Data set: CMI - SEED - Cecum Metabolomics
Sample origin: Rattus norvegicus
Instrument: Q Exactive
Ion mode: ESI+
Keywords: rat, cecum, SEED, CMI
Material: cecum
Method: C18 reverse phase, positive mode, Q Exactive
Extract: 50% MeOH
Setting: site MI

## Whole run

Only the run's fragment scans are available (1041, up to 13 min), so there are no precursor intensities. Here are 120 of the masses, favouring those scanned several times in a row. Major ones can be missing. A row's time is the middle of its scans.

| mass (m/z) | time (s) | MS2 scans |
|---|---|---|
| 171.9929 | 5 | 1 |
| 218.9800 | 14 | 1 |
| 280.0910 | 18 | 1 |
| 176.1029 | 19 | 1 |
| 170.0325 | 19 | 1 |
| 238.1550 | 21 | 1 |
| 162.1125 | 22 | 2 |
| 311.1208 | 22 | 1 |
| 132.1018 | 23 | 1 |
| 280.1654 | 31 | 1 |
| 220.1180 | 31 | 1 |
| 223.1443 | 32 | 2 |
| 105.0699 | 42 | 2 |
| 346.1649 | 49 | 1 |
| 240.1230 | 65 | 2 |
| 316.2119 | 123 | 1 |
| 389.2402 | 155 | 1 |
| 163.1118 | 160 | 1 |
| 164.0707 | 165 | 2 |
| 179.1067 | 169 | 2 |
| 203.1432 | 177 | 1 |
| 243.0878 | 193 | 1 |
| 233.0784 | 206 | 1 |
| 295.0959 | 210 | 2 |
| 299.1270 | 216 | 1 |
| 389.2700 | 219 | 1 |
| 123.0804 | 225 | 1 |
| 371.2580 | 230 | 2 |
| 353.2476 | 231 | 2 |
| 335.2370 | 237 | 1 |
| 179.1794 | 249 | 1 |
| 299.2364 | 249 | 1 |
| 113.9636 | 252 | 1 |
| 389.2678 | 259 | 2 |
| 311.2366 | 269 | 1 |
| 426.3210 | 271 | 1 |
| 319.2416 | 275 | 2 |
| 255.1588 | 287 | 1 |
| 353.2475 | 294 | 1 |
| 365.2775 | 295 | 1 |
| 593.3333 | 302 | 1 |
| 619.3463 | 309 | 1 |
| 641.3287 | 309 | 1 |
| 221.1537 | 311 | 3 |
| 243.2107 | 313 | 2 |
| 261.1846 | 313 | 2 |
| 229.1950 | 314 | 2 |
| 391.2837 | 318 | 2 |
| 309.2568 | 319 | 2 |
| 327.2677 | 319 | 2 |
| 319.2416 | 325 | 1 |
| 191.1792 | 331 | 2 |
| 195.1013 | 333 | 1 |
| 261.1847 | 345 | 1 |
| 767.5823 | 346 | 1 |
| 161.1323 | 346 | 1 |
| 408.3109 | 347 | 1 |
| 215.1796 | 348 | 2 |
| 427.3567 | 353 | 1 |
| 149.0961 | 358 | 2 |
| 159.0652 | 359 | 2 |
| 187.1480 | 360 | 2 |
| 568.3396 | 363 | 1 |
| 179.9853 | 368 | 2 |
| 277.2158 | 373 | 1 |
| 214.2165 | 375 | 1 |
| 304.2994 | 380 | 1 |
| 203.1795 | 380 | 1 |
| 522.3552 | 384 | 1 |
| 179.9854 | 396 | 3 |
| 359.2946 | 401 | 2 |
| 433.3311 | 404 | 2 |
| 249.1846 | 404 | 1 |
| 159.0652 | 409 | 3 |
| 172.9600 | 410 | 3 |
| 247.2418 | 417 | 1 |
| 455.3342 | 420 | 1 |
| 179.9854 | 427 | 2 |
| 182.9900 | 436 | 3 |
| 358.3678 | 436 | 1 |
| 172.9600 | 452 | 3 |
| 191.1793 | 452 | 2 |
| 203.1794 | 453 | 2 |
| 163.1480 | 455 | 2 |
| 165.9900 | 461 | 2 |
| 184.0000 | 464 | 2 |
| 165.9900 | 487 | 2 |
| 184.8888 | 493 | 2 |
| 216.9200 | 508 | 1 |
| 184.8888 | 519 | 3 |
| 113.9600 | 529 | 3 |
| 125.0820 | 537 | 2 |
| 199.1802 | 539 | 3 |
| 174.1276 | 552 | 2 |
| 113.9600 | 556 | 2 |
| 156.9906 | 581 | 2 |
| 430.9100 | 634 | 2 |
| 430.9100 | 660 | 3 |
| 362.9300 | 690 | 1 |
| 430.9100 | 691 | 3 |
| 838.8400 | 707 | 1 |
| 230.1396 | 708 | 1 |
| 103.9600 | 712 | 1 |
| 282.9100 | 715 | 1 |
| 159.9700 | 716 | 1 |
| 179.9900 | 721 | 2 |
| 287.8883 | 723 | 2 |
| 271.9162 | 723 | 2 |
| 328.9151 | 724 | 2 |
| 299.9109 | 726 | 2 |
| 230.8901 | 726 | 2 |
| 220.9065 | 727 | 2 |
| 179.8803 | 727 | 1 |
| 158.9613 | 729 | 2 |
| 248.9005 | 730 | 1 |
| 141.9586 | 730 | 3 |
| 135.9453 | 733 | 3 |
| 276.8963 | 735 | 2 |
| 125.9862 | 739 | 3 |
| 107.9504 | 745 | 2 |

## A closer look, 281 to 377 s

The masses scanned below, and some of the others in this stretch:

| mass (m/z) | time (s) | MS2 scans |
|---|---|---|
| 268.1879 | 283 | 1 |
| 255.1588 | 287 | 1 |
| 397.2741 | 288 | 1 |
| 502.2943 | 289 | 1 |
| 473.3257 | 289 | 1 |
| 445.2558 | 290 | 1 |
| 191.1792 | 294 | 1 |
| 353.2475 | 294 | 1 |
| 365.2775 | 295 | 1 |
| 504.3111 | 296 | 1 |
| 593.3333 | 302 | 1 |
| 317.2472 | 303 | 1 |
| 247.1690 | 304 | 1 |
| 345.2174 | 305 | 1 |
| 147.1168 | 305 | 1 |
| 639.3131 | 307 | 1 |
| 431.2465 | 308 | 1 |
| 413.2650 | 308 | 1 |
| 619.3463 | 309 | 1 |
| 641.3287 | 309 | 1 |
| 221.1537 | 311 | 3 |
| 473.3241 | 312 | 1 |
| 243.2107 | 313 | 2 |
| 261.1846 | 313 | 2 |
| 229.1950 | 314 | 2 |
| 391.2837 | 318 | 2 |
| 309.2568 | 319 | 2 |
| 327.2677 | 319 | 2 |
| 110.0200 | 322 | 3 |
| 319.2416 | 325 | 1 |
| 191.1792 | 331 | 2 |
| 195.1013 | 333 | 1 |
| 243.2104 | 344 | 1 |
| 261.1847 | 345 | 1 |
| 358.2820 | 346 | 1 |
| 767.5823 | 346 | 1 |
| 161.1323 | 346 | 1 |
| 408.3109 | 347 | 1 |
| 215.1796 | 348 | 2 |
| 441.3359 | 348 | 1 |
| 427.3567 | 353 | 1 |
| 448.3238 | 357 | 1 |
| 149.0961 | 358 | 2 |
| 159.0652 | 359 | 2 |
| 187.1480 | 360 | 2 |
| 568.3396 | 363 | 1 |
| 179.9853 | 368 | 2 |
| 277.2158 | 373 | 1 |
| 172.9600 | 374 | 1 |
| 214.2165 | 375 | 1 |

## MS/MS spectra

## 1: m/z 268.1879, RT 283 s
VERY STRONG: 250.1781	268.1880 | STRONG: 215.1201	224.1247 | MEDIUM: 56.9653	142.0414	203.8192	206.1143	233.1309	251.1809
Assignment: Ion formula probably C13H27NNaO3+. This scan alone may not settle the call.
Peaks:
  268.1880: C13H27NNaO3+ (precursor)
  250.1781: C13H25NNaO2+ loss of H2O

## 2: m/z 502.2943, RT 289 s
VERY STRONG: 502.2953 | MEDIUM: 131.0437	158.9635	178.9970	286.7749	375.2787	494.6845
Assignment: Ion formula probably C27H45NNaO4S+. Another ion of the same compound would help confirm this.

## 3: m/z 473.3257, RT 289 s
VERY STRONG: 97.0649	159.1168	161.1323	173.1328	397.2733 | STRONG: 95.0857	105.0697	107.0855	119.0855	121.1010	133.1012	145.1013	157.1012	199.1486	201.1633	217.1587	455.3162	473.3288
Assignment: Level 3: related to the [M+H-H2O]+ ion of Asiatic Acid, CC1CCC2(C(=O)O)CCC3(C)C(=CCC4C5(C)CC(O)C(O)C(C)(CO)C5CCC43C)C2C1C, with +O -CH2 (+1.9793 Da). That gives C29H45O5+. The formula is firmer than the structure.
Peaks:
  473.3288: C29H45O5+ (precursor)
  455.3162: C29H43O4+ loss of H2O
  217.1587: C15H21O+
  201.1633: C15H21+
  199.1486: C15H19+
  173.1328: C13H17+
  161.1323: C12H17+
  159.1168: C12H15+
  157.1012: C12H13+
  145.1013: C11H13+
  133.1012: C10H13+
  121.1010: C9H13+
  119.0855: C9H11+
  107.0855: C8H11+
  105.0697: C8H9+
  97.0649: C6H9O+
  95.0857: C7H11+

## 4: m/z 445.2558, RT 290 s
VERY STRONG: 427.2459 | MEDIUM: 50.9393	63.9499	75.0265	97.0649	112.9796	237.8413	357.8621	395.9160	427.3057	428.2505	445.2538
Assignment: Likely formula C24H38O6 ([M+Na]+, ion C24H38NaO6+).
Peaks:
  445.2538: C24H38NaO6+ (precursor)
  427.2459: C24H36NaO5+ loss of H2O
  97.0649: C6H9O+

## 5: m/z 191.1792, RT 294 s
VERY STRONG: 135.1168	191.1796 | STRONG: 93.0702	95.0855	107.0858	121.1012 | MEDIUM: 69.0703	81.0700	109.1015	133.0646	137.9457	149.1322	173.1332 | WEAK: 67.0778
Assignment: The ion is C14H23+.
Peaks:
  191.1796: C14H23+ (precursor)
  149.1322: C11H17+ loss of C3H6
  135.1168: C10H15+ loss of C4H8
  121.1012: C9H13+ loss of C5H10
  109.1015: C8H13+ loss of C6H10
  107.0858: C8H11+ loss of C6H12
  95.0855: C7H11+ loss of C7H12
  93.0702: C7H9+ loss of C7H14
  81.0700: C6H9+
  69.0703: C5H9+

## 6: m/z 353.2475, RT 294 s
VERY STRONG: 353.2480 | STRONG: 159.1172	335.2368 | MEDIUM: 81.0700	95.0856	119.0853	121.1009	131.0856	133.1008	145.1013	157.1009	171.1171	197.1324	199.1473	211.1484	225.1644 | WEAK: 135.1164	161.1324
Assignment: The ion is C24H33O2+. Class: Steroids and steroid derivatives.
Peaks:
  353.2480: C24H33O2+ (precursor)
  335.2368: C24H31O+ loss of H2O
  225.1644: C17H21+
  211.1484: C16H19+
  199.1473: C15H19+
  197.1324: C15H17+
  171.1171: C13H15+
  161.1324: C12H17+
  159.1172: C12H15+
  157.1009: C12H13+
  145.1013: C11H13+
  135.1164: C10H15+
  133.1008: C10H13+
  131.0856: C10H11+
  121.1009: C9H13+
  119.0853: C9H11+
  95.0856: C7H11+
  81.0700: C6H9+

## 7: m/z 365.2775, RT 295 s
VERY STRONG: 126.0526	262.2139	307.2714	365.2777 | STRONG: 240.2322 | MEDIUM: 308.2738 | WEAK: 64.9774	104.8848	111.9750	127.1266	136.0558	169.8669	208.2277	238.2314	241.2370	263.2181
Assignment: [M+Na]+ of C19H38N2O3: Lauramidopropyl betaine, CCCCCCCCCCCC(=O)NCCC[N+](C)(C)CC(=O)[O-], or an isomer much like it.
Peaks:
  365.2777: C19H38N2NaO3+ (precursor)
  307.2714: C17H36N2NaO+ loss of C2H2O2
  262.2139: C15H29NNaO+
  240.2322: C15H30NO+
  126.0526: C4H9NNaO2+

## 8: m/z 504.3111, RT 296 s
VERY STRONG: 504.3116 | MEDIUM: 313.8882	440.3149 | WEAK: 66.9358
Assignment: Ion formula probably C27H47NNaO4S+. This scan alone may not settle the call.
Peaks:
  504.3116: C27H47NNaO4S+ (precursor)
  440.3149: C26H43NNaO3+ loss of CH4OS

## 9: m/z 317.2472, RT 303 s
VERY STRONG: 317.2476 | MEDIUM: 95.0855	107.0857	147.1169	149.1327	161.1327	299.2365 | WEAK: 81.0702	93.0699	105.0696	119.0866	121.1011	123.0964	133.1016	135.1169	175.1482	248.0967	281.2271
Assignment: The ion is C21H33O2+.
Peaks:
  317.2476: C21H33O2+ (precursor)
  299.2365: C21H31O+ loss of H2O
  281.2271: C21H29+ loss of 2 H2O
  175.1482: C13H19+
  161.1327: C12H17+
  149.1327: C11H17+
  147.1169: C11H15+
  135.1169: C10H15+
  133.1016: C10H13+
  121.1011: C9H13+
  107.0857: C8H11+
  105.0696: C8H9+
  95.0855: C7H11+
  93.0699: C7H9+
  81.0702: C6H9+
Possible structures for C21H32O2 [M+H]+ (probability):
  CC(=O)C1=CCC2C3CCC4CC(O)CCC4(C)C3CCC12C, p=0.23
  CC(=O)C1CC(=O)C2C3CCC4CCCCC4(C)C3CCC12C, p=0.03
  not listed, p=0.74

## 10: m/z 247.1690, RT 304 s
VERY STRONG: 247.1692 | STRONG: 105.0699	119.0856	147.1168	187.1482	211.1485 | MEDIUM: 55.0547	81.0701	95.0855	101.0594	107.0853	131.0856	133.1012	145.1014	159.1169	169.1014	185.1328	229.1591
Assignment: The ion is C16H23O2+.
Peaks:
  247.1692: C16H23O2+ (precursor)
  229.1591: C16H21O+ loss of H2O
  211.1485: C16H19+ loss of 2 H2O
  187.1482: C14H19+ loss of C2H4O2
  185.1328: C14H17+ loss of C2H6O2
  169.1014: C13H13+
  159.1169: C12H15+ loss of C4H8O2
  147.1168: C11H15+
  145.1014: C11H13+
  133.1012: C10H13+
  131.0856: C10H11+
  119.0856: C9H11+
  107.0853: C8H11+
  105.0699: C8H9+
  101.0594: C5H9O2+
  95.0855: C7H11+
  81.0701: C6H9+
  55.0547: C4H7+

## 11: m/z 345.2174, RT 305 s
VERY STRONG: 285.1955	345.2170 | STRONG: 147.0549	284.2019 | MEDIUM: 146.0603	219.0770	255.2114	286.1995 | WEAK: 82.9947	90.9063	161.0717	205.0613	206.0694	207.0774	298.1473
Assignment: Likely formula C20H28N2O3 ([M+H]+, ion C20H29N2O3+).
Peaks:
  345.2170: C20H29N2O3+ (precursor)
  285.1955: C18H25N2O+ loss of C2H4O2
  284.2019: C19H26NO+ loss of CH3NO2
  255.2114: C19H27+ loss of CH2N2O3
  219.0770: C11H11N2O3+
  207.0774: C10H11N2O3+
  205.0613: C10H9N2O3+
  147.0549: C8H7N2O+
  146.0603: C9H8NO+

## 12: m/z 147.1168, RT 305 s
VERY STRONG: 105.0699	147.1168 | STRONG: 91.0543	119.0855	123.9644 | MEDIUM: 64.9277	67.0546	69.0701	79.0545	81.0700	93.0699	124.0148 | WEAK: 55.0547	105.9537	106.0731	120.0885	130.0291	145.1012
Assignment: The ion is C11H15+.
Peaks:
  147.1168: C11H15+ (precursor)
  119.0855: C9H11+ loss of C2H4
  105.0699: C8H9+ loss of C3H6
  93.0699: C7H9+ loss of C4H6
  91.0543: C7H7+ loss of C4H8
  81.0700: C6H9+ loss of C5H6
  79.0545: C6H7+ loss of C5H8
  69.0701: C5H9+ loss of C6H6
  67.0546: C5H7+ loss of C6H8
  55.0547: C4H7+ loss of C7H8

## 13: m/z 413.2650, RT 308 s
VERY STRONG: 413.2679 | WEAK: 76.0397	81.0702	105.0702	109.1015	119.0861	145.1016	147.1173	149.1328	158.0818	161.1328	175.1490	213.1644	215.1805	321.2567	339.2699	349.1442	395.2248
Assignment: Ion formula probably C24H38NaO4+. This scan alone may not settle the call.
Peaks:
  413.2679: C24H38NaO4+ (precursor)
  321.2567: C24H33+
  213.1644: C16H21+
  175.1490: C13H19+
  161.1328: C12H17+
  149.1328: C11H17+
  147.1173: C11H15+
  145.1016: C11H13+
  119.0861: C9H11+
  109.1015: C8H13+
  105.0702: C8H9+
  81.0702: C6H9+
Possible structures for C24H38O4 [M+Na]+ (probability):
  12-Ketolithocholic acid, CC(CCC(=O)O)C1CCC2C3CCC4CC(O)CCC4(C)C3CC(=O)C12C, p=0.13
  3a,7k-chenodeoxy-cholic-acid, CC(CCC(=O)O)C1CCC2C3C(=O)CC4CC(O)CCC4(C)C3CCC12C, p=0.06
  CC(CCC(=O)O)C1CCC2C3CC(=O)C4CC(O)CCC4(C)C3CCC12C, p=0.04
  not listed, p=0.77

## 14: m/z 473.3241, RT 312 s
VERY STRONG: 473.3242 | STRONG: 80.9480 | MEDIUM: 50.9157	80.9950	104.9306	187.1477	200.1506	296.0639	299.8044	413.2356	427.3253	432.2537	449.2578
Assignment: Ion formula probably C29H45O5+. This scan alone may not settle the call.

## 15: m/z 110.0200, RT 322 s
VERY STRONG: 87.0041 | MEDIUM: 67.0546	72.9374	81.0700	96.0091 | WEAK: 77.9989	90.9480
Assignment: Not annotated.

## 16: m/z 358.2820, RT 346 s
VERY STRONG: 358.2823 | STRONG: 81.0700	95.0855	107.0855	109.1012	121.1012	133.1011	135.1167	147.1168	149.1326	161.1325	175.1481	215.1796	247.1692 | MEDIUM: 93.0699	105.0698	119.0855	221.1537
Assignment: Low-mass fragments fit 161.1325 C12H17+, 149.1326 C11H17+, 147.1168 C11H15+, 135.1167 C10H15+, 133.1011 C10H13+, 121.1012 C9H13+, 119.0855 C9H11+, 109.1012 C8H13+, 107.0855 C8H11+, 105.0698 C8H9+, 95.0855 C7H11+, 93.0699 C7H9+, 81.0700 C6H9+.

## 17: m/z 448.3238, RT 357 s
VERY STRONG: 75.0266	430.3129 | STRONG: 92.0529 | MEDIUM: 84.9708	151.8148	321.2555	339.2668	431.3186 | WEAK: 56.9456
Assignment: Ion formula probably C27H46NO2S+.
Peaks:
  430.3129: C27H44NOS+ loss of H2O
  92.0529: C3H10NS+
  75.0266: C3H7S+
Possible structures for C27H47NO3S [M+H-H2O]+ (probability):
  CSCCNC(=O)CCC(C)C1CCC2C3C(O)CC4CC(O)CCC4(C)C3CCC12C, p=0.41
  CSCCNC(=O)CCC(C)C1CCC2C3CCC4CC(O)CCC4(C)C3CC(O)C12C, p=0.05
  not listed, p=0.54

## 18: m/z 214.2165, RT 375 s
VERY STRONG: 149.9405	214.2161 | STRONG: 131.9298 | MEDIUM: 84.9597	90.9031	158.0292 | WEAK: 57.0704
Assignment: Reads as inorganic or metal-containing ion.

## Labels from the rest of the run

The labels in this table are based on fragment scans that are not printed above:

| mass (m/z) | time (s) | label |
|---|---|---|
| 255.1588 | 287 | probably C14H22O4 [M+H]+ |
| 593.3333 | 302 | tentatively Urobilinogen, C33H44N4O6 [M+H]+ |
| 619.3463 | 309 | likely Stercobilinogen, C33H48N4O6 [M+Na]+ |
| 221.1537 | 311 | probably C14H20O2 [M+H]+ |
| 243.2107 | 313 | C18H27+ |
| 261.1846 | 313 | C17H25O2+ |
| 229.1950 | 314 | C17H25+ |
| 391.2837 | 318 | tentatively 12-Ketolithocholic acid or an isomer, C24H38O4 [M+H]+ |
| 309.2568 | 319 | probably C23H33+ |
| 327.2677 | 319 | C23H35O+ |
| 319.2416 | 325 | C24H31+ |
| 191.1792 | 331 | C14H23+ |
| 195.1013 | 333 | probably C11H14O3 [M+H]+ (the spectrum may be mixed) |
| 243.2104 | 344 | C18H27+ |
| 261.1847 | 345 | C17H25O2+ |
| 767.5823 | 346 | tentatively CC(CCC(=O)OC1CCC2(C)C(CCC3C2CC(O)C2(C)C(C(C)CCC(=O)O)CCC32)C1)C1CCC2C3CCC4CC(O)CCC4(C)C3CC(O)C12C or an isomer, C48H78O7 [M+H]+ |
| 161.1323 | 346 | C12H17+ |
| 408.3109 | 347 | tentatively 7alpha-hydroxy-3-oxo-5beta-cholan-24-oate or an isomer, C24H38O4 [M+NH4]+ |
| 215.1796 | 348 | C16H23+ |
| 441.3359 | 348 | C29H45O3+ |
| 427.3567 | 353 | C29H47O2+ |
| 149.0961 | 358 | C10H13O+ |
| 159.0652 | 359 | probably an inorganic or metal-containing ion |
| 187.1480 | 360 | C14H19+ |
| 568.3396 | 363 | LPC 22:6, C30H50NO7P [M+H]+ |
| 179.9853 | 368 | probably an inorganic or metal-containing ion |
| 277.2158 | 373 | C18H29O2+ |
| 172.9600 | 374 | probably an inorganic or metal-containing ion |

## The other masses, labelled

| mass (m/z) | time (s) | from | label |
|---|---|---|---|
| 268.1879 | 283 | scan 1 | tentatively C13H27NNaO3+ |
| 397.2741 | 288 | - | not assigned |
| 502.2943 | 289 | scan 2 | tentatively C27H45NNaO4S+ |
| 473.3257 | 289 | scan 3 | C29H45O5+ |
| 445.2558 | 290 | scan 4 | probably C24H38O6 [M+Na]+ |
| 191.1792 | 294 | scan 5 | C14H23+ |
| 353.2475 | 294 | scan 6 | C24H33O2+ |
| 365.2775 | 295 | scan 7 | Lauramidopropyl betaine or an isomer, C19H38N2O3 [M+Na]+, usually a lab contaminant |
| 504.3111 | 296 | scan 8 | tentatively C27H47NNaO4S+ |
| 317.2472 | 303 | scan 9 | C21H33O2+ |
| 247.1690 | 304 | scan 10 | C16H23O2+ |
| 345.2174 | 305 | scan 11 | probably C20H28N2O3 [M+H]+ |
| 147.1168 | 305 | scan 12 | C11H15+ |
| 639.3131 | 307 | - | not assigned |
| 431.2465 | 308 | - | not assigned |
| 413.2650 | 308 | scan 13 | tentatively C24H38NaO4+ |
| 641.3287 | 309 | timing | probably [M+2Na-H]+ of the molecule that gives 619.3463 (likely Stercobilinogen) |
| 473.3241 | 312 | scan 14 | tentatively C29H45O5+ |
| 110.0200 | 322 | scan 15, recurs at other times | not assigned (perhaps background, or a peak's tail) |
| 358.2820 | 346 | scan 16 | not assigned |
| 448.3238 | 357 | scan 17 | tentatively C27H46NO2S+ |
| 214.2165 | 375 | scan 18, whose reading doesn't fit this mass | not assigned |

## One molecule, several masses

- At 309 s, 2 masses probably come from one molecule, likely Stercobilinogen (C33H48N4O6): 619.3463 [M+Na]+ and 641.3287 [M+2Na-H]+.